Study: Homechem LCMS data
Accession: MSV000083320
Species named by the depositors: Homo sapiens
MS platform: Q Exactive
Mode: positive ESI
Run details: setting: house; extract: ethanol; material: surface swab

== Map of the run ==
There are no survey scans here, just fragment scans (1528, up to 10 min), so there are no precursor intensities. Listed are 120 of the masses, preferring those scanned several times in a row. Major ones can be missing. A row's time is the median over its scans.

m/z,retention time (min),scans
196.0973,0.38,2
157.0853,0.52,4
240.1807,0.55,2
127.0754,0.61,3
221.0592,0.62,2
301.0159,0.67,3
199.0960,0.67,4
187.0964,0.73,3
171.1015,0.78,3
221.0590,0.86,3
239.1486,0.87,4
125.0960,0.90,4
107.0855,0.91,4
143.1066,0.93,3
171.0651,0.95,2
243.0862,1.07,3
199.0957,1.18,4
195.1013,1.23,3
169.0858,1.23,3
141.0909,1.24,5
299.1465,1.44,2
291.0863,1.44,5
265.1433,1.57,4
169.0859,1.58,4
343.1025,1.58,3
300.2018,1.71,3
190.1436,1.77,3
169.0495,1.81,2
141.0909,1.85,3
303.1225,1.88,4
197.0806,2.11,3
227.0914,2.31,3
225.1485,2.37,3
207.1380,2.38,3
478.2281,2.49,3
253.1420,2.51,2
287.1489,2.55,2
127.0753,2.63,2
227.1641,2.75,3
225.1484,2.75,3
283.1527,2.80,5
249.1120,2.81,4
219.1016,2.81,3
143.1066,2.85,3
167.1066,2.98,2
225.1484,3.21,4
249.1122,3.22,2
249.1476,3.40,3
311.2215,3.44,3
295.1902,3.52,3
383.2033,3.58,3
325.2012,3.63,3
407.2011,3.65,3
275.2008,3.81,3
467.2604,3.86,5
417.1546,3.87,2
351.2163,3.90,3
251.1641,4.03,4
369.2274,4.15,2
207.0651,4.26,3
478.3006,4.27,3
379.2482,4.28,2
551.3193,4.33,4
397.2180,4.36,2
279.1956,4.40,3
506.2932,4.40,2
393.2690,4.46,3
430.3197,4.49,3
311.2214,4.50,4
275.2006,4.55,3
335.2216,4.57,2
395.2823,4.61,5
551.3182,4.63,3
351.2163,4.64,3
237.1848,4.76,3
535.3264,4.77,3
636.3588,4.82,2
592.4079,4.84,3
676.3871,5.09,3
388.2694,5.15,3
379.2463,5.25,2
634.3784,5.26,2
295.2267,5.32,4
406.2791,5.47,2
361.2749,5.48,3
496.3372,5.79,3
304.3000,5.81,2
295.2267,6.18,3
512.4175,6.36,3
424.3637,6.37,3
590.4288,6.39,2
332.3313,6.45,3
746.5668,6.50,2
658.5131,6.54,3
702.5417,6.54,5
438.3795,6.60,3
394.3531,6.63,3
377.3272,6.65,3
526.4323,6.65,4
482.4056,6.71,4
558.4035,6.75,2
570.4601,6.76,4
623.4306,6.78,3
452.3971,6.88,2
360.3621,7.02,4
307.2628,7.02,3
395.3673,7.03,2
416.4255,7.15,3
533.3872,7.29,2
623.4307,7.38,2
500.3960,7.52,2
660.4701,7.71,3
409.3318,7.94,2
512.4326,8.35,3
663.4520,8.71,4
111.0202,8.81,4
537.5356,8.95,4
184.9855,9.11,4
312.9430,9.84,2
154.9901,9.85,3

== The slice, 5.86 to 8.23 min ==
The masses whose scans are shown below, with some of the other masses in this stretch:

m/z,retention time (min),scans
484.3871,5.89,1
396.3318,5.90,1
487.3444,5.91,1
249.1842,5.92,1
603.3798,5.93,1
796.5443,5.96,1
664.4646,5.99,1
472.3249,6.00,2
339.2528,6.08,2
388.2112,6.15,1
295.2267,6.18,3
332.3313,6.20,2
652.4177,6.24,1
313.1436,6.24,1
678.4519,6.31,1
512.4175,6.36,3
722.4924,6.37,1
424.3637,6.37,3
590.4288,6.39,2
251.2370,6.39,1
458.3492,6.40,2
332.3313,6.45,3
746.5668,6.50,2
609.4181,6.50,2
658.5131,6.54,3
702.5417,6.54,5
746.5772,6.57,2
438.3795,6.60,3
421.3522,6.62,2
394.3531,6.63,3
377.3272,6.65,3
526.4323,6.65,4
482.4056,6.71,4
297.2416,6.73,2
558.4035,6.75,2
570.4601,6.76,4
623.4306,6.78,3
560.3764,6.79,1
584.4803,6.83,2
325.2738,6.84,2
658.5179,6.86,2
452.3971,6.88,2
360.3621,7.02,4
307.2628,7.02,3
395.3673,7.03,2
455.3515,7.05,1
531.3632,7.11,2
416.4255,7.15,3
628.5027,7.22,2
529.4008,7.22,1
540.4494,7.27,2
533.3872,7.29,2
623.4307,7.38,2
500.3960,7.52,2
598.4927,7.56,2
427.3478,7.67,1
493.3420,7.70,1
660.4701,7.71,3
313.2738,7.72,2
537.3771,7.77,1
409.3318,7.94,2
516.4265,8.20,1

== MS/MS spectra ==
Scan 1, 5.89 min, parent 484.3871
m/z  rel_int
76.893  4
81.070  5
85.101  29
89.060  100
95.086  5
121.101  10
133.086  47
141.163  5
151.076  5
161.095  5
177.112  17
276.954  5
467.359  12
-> Likely formula C24H50O8 ([M+NH4]+, ion C24H54NO8+). Confidence 0.96. Class: Organooxygen compounds.
Peak formulas, by exact mass:
m/z 467.359 C24H51O8+ loss of NH3
m/z 177.112 C8H17O4+
m/z 161.095 C11H13O+
m/z 151.076 C9H11O2+
m/z 141.163 C10H21+
m/z 133.086 C6H13O3+
m/z 95.086 C7H11+
m/z 89.060 C4H9O2+
m/z 85.101 C6H13+
m/z 81.070 C6H9+
Structure candidates for C24H50O8 [M+NH4]+, most likely first:
CCCCCCCCCCOCCOCCOCCOCCOCCOCCOCCO, p=50%
not listed, p=50%

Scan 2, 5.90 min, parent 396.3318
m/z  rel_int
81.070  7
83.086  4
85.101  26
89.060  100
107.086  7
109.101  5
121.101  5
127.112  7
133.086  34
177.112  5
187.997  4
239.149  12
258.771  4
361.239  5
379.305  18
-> Likely formula C20H42O6 ([M+NH4]+, ion C20H46NO6+). Confidence 0.93. Class: Organooxygen compounds.
Peak formulas, by exact mass:
m/z 379.305 C20H43O6+ loss of NH3
m/z 239.149 C10H23O6+ loss of C10H23N
m/z 177.112 C8H17O4+
m/z 133.086 C6H13O3+
m/z 127.112 C8H15O+
m/z 109.101 C8H13+
m/z 107.086 C8H11+
m/z 89.060 C4H9O2+
m/z 85.101 C6H13+
m/z 83.086 C6H11+
m/z 81.070 C6H9+
Structure candidates for C20H42O6 [M+NH4]+, most likely first:
2-[2-[2-[2-(2-decoxyethoxy)ethoxy]ethoxy]ethoxy]ethanol, CCCCCCCCCCOCCOCCOCCOCCOCCO, p=52%
CCCCC(C)CCCCOCCOCCOCCOCCOCCO, p=6%
CCCCCCC(C)CCOCCOCCOCCOCCOCCO, p=5%
CC(C)CCCCCCCOCCOCCOCCOCCOCCO, p=4%
CCCCCC(C)CCCOCCOCCOCCOCCOCCO, p=4%
not listed, p=29%

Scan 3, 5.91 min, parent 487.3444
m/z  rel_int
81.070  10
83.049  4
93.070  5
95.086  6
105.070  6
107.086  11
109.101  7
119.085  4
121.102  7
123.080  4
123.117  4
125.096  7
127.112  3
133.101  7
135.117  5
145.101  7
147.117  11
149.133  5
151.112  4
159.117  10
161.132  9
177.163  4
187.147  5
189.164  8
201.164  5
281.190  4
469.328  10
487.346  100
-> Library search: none. Formula: undetermined. Fragments with one fitting formula: 161.132 C12H17+, 159.117 C12H15+, 151.112 C10H15O+, 149.133 C11H17+, 147.117 C11H15+, 145.101 C11H13+, 135.117 C10H15+, 133.101 C10H13+, 127.112 C8H15O+, 123.117 C9H15+, 119.085 C9H11+, 109.101 C8H13+, 107.086 C8H11+, 105.070 C8H9+, 95.086 C7H11+, 93.070 C7H9+, 83.049 C5H7O+, 81.070 C6H9+.

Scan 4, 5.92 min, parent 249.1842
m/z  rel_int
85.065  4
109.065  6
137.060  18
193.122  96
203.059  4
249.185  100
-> Likely formula C16H24O2 ([M+H]+, ion C16H25O2+). Confidence 0.95.
Peak formulas, by exact mass:
m/z 249.185 precursor
m/z 193.122 C12H17O2+ loss of C4H8
m/z 137.060 C8H9O2+ loss of C8H16
m/z 109.065 C7H9O+ loss of C9H16O
m/z 85.065 C5H9O+ loss of C11H16O
Structure candidates for C16H24O2 [M+H]+, most likely first:
3',5'-Bis(tert-butyl)-4'-hydroxyacetophenone, CC(=O)c1cc(C(C)(C)C)c(O)c(C(C)(C)C)c1, p=37%
not listed, p=63%

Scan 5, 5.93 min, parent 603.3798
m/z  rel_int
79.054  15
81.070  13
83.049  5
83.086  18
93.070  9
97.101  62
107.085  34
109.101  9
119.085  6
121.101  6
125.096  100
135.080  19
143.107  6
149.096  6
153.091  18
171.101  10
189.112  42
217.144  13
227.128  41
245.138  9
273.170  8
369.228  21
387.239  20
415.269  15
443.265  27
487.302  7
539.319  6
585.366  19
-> Formula C30H47FN8O4 ([M+H]+), rings plus double bonds: 11. No structure assigned.
Peak formulas, by exact mass:
m/z 585.366 C30H46FN8O3+ loss of H2O
m/z 487.302 C25H39N6O4+ loss of C5H9FN2
m/z 443.265 C24H35N4O4+ loss of C6H13FN4
m/z 415.269 C23H35N4O3+ loss of C7H13FN4O
m/z 369.228 C21H29N4O2+
m/z 273.170 C15H21N4O+
m/z 227.128 C12H19O4+
m/z 189.112 C9H17O4+
m/z 171.101 C9H15O3+
m/z 153.091 C9H13O2+
m/z 149.096 C10H13O+
m/z 143.107 C8H15O2+
m/z 119.085 C9H11+
m/z 109.101 C8H13+
m/z 107.085 C8H11+
m/z 97.101 C7H13+
m/z 93.070 C7H9+
m/z 83.086 C6H11+
m/z 83.049 C5H7O+
m/z 81.070 C6H9+

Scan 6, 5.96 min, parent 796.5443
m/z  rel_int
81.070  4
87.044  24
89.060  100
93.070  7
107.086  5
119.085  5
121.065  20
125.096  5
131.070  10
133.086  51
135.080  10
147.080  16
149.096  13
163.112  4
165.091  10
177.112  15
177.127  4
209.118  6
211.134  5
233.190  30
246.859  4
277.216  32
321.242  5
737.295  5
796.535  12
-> Likely formula C40H74O14 ([M+NH4]+, ion C40H78NO14+). Confidence 0.94.
Peak formulas, by exact mass:
m/z 796.535 precursor
m/z 321.242 C20H33O3+
m/z 277.216 C18H29O2+
m/z 233.190 C16H25O+
m/z 177.127 C12H17O+
m/z 177.112 C8H17O4+
m/z 165.091 C10H13O2+
m/z 163.112 C11H15O+
m/z 149.096 C10H13O+
m/z 147.080 C10H11O+
m/z 133.086 C6H13O3+
m/z 131.070 C6H11O3+
m/z 121.065 C8H9O+
m/z 119.085 C9H11+
m/z 107.086 C8H11+
m/z 93.070 C7H9+
m/z 89.060 C4H9O2+
m/z 87.044 C4H7O2+
m/z 81.070 C6H9+
Structure candidates for C40H74O14 [M+NH4]+, most likely first:
Triton X-100.13, CC(C)(C)CC(C)(C)c1ccc(OCCOCCOCCOCCOCCOCCOCCOCCOCCOCCOCCOCCOCCO)cc1, p=48%
CCCCCCCCc1ccc(OCCOCCOCCOCCOCCOCCOCCOCCOCCOCCOCCOCCOCCO)cc1, p=15%
not listed, p=37%

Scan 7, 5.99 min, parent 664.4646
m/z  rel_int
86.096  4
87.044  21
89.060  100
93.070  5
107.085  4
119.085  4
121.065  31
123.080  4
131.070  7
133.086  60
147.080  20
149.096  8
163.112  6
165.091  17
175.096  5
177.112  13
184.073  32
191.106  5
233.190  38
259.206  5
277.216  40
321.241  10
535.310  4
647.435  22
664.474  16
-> Formula C34H62O11 ([M+NH4]+), rings plus double bonds: 4. No structure assigned.
Peak formulas, by exact mass:
m/z 647.435 C34H63O11+ loss of NH3
m/z 535.310 C26H47O11+ loss of C8H19N
m/z 321.241 C20H33O3+
m/z 277.216 C18H29O2+
m/z 259.206 C18H27O+
m/z 233.190 C16H25O+
m/z 191.106 C12H15O2+
m/z 177.112 C8H17O4+
m/z 175.096 C8H15O4+
m/z 165.091 C10H13O2+
m/z 163.112 C11H15O+
m/z 149.096 C10H13O+
m/z 147.080 C10H11O+
m/z 133.086 C6H13O3+
m/z 131.070 C6H11O3+
m/z 121.065 C8H9O+
m/z 119.085 C9H11+
m/z 107.085 C8H11+
m/z 93.070 C7H9+
m/z 89.060 C4H9O2+
m/z 87.044 C4H7O2+

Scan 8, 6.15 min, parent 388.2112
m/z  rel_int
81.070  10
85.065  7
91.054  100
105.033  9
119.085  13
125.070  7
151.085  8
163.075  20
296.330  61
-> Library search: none. Formula: undetermined. Fragments with one fitting formula: 119.085 C9H11+, 91.054 C7H7+, 81.070 C6H9+.

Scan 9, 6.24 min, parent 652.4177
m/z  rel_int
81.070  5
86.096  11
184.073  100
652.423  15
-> Ion formula C32H63NO10P+; adduct and structure open. Confidence 0.99. Class: Glycerophospholipids.
Peak formulas, by exact mass:
m/z 652.423 precursor
m/z 184.073 C5H15NO4P+
m/z 86.096 C5H12N+
m/z 81.070 C6H9+

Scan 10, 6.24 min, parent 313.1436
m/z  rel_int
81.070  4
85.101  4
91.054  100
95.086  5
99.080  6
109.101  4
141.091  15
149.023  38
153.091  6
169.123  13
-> Ion formula C19H21O4+; adduct and structure open. Possibly formed in the source. Confidence 1.00.
Peak formulas, by exact mass:
m/z 153.091 C9H13O2+ loss of C10H8O2
m/z 149.023 C8H5O3+ loss of C11H16O
m/z 141.091 C8H13O2+ loss of C11H8O2
m/z 109.101 C8H13+
m/z 99.080 C6H11O+
m/z 95.086 C7H11+
m/z 91.054 C7H7+
m/z 85.101 C6H13+
m/z 81.070 C6H9+

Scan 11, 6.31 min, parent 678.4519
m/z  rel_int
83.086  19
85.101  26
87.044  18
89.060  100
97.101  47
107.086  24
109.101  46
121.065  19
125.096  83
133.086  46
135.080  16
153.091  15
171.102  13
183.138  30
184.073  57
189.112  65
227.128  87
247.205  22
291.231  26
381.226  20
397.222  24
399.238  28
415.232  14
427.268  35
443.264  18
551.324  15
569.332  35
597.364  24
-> ether phosphatidylcholine; PC O-30:7; C38H64NO7P; [M+H]+.
Peak formulas, by exact mass:
m/z 291.231 C19H31O2+
m/z 247.205 C17H27O+
m/z 227.128 C12H19O4+
m/z 189.112 C9H17O4+
m/z 184.073 C5H15NO4P+
m/z 183.138 C11H19O2+
m/z 171.102 C9H15O3+
m/z 153.091 C9H13O2+
m/z 121.065 C8H9O+
m/z 109.101 C8H13+
m/z 107.086 C8H11+
m/z 97.101 C7H13+
m/z 87.044 C4H7O2+
m/z 85.101 C6H13+
m/z 83.086 C6H11+

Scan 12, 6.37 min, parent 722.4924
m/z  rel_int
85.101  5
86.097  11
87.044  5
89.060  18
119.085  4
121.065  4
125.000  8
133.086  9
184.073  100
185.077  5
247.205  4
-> Ion formula probably C37H73NO10P+. Confidence 0.58.
Peak formulas, by exact mass:
m/z 247.205 C17H27O+
m/z 184.073 C5H15NO4P+
m/z 125.000 C2H6O4P+
m/z 121.065 C8H9O+
m/z 119.085 C9H11+
m/z 87.044 C4H7O2+
m/z 86.097 C5H12N+
m/z 85.101 C6H13+

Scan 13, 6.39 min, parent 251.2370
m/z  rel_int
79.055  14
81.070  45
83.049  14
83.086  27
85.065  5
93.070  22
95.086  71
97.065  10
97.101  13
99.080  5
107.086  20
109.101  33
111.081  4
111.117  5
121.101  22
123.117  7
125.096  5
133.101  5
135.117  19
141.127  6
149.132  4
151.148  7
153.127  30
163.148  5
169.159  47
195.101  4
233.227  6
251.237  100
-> Ion formula C17H31O+; adduct and structure open. Confidence 0.99.
Peak formulas, by exact mass:
m/z 251.237 precursor
m/z 233.227 C17H29+ loss of H2O
m/z 169.159 C11H21O+ loss of C6H10
m/z 163.148 C12H19+ loss of C5H12O
m/z 153.127 C10H17O+ loss of C7H14
m/z 151.148 C11H19+ loss of C6H12O
m/z 149.132 C11H17+ loss of C6H14O
m/z 141.127 C9H17O+ loss of C8H14
m/z 135.117 C10H15+ loss of C7H16O
m/z 133.101 C10H13+
m/z 123.117 C9H15+ loss of C8H16O
m/z 111.117 C8H15+ loss of C9H16O
m/z 111.081 C7H11O+ loss of C10H20
m/z 109.101 C8H13+ loss of C9H18O
m/z 107.086 C8H11+ loss of C9H20O
m/z 99.080 C6H11O+ loss of C11H20
m/z 97.101 C7H13+ loss of C10H18O
m/z 97.065 C6H9O+ loss of C11H22
m/z 95.086 C7H11+ loss of C10H20O
m/z 93.070 C7H9+ loss of C10H22O
m/z 85.065 C5H9O+ loss of C12H22
m/z 83.086 C6H11+ loss of C11H20O
m/z 83.049 C5H7O+ loss of C12H24
m/z 81.070 C6H9+ loss of C11H22O
m/z 79.055 C6H7+ loss of C11H24O

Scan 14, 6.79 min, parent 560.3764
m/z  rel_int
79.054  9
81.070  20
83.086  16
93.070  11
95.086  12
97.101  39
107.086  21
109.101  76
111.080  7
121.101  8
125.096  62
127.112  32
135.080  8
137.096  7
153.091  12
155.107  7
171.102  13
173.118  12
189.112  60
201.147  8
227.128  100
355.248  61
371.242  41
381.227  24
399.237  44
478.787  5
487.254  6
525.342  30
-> Ion formula probably C29H54NO9+.
Peak formulas, by exact mass:
m/z 525.342 C29H49O8+ loss of H2O + NH3
m/z 399.237 C21H35O7+ loss of C8H19NO2
m/z 371.242 C20H35O6+ loss of C9H19NO3
m/z 355.248 C20H35O5+
m/z 227.128 C12H19O4+
m/z 189.112 C9H17O4+
m/z 173.118 C9H17O3+
m/z 171.102 C9H15O3+
m/z 155.107 C9H15O2+
m/z 153.091 C9H13O2+
m/z 137.096 C9H13O+
m/z 127.112 C8H15O+
m/z 111.080 C7H11O+
m/z 109.101 C8H13+
m/z 107.086 C8H11+
m/z 97.101 C7H13+
m/z 95.086 C7H11+
m/z 93.070 C7H9+
m/z 83.086 C6H11+
m/z 81.070 C6H9+
m/z 79.054 C6H7+

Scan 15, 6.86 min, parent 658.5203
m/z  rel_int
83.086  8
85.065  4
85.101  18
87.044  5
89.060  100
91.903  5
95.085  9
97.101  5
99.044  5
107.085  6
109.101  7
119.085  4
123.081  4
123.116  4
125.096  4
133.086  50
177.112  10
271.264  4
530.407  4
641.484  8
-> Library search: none. Formula: undetermined. Fragments with one fitting formula: 133.086 C6H13O3+, 109.101 C8H13+, 107.085 C8H11+, 97.101 C7H13+, 95.085 C7H11+, 89.060 C4H9O2+, 85.101 C6H13+, 83.086 C6H11+.

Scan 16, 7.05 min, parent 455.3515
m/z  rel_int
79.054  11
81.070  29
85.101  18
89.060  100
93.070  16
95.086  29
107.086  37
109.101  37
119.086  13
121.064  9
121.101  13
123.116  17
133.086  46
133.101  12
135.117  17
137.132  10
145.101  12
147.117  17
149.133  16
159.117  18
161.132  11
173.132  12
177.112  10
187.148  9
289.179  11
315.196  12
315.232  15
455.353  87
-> Ion formula C30H47O3+; adduct and structure open. This scan alone may not settle the call. Confidence 0.94.
Peak formulas, by exact mass:
m/z 455.353 precursor
m/z 315.232 C21H31O2+ loss of C9H16O
m/z 315.196 C20H27O3+ loss of C10H20
m/z 289.179 C18H25O3+ loss of C12H22
m/z 187.148 C14H19+
m/z 173.132 C13H17+
m/z 161.132 C12H17+
m/z 159.117 C12H15+
m/z 149.133 C11H17+
m/z 147.117 C11H15+
m/z 145.101 C11H13+
m/z 137.132 C10H17+
m/z 135.117 C10H15+
m/z 133.101 C10H13+
m/z 123.116 C9H15+
m/z 121.064 C8H9O+
m/z 119.086 C9H11+
m/z 109.101 C8H13+
m/z 107.086 C8H11+
m/z 95.086 C7H11+
m/z 93.070 C7H9+
m/z 85.101 C6H13+
m/z 81.070 C6H9+
m/z 79.054 C6H7+

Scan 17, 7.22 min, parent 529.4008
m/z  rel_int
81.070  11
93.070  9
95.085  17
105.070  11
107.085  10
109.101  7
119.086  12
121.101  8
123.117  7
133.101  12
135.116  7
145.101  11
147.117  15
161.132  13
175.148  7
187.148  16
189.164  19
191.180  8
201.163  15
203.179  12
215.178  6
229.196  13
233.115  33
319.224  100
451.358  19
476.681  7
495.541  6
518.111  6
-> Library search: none. Formula: undetermined. Fragments with one fitting formula: 161.132 C12H17+, 147.117 C11H15+, 145.101 C11H13+, 135.116 C10H15+, 133.101 C10H13+, 123.117 C9H15+, 119.086 C9H11+, 109.101 C8H13+, 107.085 C8H11+, 105.070 C8H9+, 95.085 C7H11+, 93.070 C7H9+, 81.070 C6H9+.

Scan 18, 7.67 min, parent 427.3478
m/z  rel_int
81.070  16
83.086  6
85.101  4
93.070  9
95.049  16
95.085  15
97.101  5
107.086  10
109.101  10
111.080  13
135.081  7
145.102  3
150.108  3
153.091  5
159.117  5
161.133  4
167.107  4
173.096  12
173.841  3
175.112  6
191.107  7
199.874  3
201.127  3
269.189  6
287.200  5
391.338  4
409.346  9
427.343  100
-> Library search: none. Formula: undetermined. Fragments with one fitting formula: 167.107 C10H15O2+, 161.133 C12H17+, 159.117 C12H15+, 111.080 C7H11O+, 109.101 C8H13+, 107.086 C8H11+, 97.101 C7H13+, 95.085 C7H11+, 95.049 C6H7O+, 93.070 C7H9+, 85.101 C6H13+, 83.086 C6H11+, 81.070 C6H9+.

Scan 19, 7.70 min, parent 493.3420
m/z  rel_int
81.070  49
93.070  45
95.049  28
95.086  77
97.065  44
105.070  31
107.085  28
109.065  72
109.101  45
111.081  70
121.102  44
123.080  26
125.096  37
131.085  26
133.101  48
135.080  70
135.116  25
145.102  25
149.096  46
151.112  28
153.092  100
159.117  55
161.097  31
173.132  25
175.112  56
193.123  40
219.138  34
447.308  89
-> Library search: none. Formula: undetermined. Fragments with one fitting formula: 173.132 C13H17+, 159.117 C12H15+, 153.092 C9H13O2+, 151.112 C10H15O+, 149.096 C10H13O+, 145.102 C11H13+, 135.116 C10H15+, 133.101 C10H13+, 131.085 C10H11+, 111.081 C7H11O+, 109.101 C8H13+, 109.065 C7H9O+, 107.085 C8H11+, 105.070 C8H9+, 97.065 C6H9O+, 95.086 C7H11+, 93.070 C7H9+, 81.070 C6H9+.

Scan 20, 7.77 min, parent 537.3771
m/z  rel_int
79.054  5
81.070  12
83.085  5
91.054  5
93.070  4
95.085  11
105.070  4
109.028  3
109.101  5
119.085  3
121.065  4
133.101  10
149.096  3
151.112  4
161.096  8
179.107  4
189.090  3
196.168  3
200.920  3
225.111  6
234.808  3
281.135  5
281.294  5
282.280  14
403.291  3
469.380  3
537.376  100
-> Ion formula probably C29H54NaO7+. This ion alone may not settle the call. Confidence 0.66.
Peak formulas, by exact mass:
m/z 537.376 precursor
m/z 281.135 C13H22NaO5+
m/z 225.111 C10H18NaO4+
m/z 179.107 C11H15O2+
m/z 161.096 C11H13O+
m/z 151.112 C10H15O+
m/z 149.096 C10H13O+
m/z 133.101 C10H13+
m/z 121.065 C8H9O+
m/z 119.085 C9H11+
m/z 109.101 C8H13+
m/z 109.028 C6H5O2+
m/z 105.070 C8H9+
m/z 95.085 C7H11+
m/z 93.070 C7H9+
m/z 91.054 C7H7+
m/z 83.085 C6H11+
m/z 81.070 C6H9+
m/z 79.054 C6H7+

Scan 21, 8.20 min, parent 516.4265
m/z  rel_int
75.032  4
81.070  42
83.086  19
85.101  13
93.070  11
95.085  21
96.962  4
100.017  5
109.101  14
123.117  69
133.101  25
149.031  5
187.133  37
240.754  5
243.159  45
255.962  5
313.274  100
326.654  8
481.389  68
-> Ion formula C29H58NO6+; adduct and structure open. Confidence 0.99.
Peak formulas, by exact mass:
m/z 481.389 C29H53O5+ loss of H2O + NH3
m/z 313.274 C19H37O3+
m/z 243.159 C13H23O4+
m/z 187.133 C10H19O3+
m/z 133.101 C10H13+
m/z 123.117 C9H15+
m/z 109.101 C8H13+
m/z 95.085 C7H11+
m/z 93.070 C7H9+
m/z 85.101 C6H13+
m/z 83.086 C6H11+
m/z 81.070 C6H9+

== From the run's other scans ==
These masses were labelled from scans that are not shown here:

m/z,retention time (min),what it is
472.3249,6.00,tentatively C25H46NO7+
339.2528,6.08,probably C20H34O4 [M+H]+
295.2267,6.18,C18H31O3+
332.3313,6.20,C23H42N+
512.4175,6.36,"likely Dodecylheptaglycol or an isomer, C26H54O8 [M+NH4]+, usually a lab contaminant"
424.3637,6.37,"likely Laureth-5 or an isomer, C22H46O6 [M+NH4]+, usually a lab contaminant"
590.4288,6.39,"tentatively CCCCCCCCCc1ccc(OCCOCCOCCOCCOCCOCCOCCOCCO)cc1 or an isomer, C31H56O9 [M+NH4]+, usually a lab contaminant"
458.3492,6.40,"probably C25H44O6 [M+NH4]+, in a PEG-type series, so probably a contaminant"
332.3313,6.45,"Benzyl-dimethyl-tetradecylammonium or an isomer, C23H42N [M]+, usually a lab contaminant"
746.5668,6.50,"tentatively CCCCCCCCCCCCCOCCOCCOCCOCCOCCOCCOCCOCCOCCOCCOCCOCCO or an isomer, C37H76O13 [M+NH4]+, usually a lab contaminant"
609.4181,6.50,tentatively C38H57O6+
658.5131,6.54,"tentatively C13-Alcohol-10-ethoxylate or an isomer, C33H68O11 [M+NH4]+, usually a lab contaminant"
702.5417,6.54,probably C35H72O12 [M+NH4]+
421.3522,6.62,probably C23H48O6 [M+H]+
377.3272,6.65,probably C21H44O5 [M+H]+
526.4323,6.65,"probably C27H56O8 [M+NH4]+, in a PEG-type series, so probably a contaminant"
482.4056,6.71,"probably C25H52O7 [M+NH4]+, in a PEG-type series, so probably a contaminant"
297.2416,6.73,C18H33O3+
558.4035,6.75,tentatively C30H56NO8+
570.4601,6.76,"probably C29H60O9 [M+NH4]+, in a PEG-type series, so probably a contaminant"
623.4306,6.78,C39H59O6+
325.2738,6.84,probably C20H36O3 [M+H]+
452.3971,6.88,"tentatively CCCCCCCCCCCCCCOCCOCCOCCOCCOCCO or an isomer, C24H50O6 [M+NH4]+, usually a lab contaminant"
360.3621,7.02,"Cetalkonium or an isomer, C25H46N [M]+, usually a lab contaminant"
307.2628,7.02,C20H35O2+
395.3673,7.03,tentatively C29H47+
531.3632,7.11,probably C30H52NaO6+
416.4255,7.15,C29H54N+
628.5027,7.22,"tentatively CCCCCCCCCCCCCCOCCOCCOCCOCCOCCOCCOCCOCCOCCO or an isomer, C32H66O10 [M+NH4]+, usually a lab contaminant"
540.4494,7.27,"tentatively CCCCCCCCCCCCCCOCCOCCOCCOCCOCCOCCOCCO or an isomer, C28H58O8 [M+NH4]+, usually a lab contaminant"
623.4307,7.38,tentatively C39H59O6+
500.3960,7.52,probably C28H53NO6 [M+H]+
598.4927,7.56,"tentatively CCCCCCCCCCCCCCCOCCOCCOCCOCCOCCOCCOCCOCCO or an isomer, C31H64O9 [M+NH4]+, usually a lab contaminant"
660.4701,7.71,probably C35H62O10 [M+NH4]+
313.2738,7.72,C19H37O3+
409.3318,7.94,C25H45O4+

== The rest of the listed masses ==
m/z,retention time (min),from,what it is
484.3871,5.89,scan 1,probably C24H50O8 [M+NH4]+
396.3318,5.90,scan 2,probably C20H42O6 [M+NH4]+
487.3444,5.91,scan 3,not assigned
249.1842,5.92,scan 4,probably C16H24O2 [M+H]+
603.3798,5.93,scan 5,probably C30H47FN8O4 [M+H]+
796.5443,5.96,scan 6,probably C40H74O14 [M+NH4]+
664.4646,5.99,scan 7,probably C34H62O11 [M+NH4]+
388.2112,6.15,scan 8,not assigned
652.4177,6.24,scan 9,C32H63NO10P+
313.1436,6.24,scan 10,C19H21O4+
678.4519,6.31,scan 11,"PC O-30:7, C38H64NO7P [M+H]+"
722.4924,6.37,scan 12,tentatively C37H73NO10P+
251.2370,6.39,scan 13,C17H31O+
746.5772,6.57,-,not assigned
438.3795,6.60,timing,probably [M+NH4]+ of the molecule that gives 421.3522 (C23H48O6)
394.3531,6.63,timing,probably [M+NH4]+ of the molecule that gives 377.3272 (C21H44O5)
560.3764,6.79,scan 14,tentatively C29H54NO9+
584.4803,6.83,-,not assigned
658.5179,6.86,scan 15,not assigned
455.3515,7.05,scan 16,probably C30H47O3+
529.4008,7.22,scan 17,not assigned
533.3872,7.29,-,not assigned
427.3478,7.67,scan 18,not assigned
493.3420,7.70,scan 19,not assigned
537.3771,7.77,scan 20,tentatively C29H54NaO7+
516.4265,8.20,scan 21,C29H58NO6+

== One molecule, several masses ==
- At 6.62 min, 2 masses probably come from one molecule, C23H48O6: 421.3522 [M+H]+ and 438.3795 [M+NH4]+.
- At 6.65 min, 2 masses probably come from one molecule, C21H44O5: 377.3272 [M+H]+ and 394.3531 [M+NH4]+.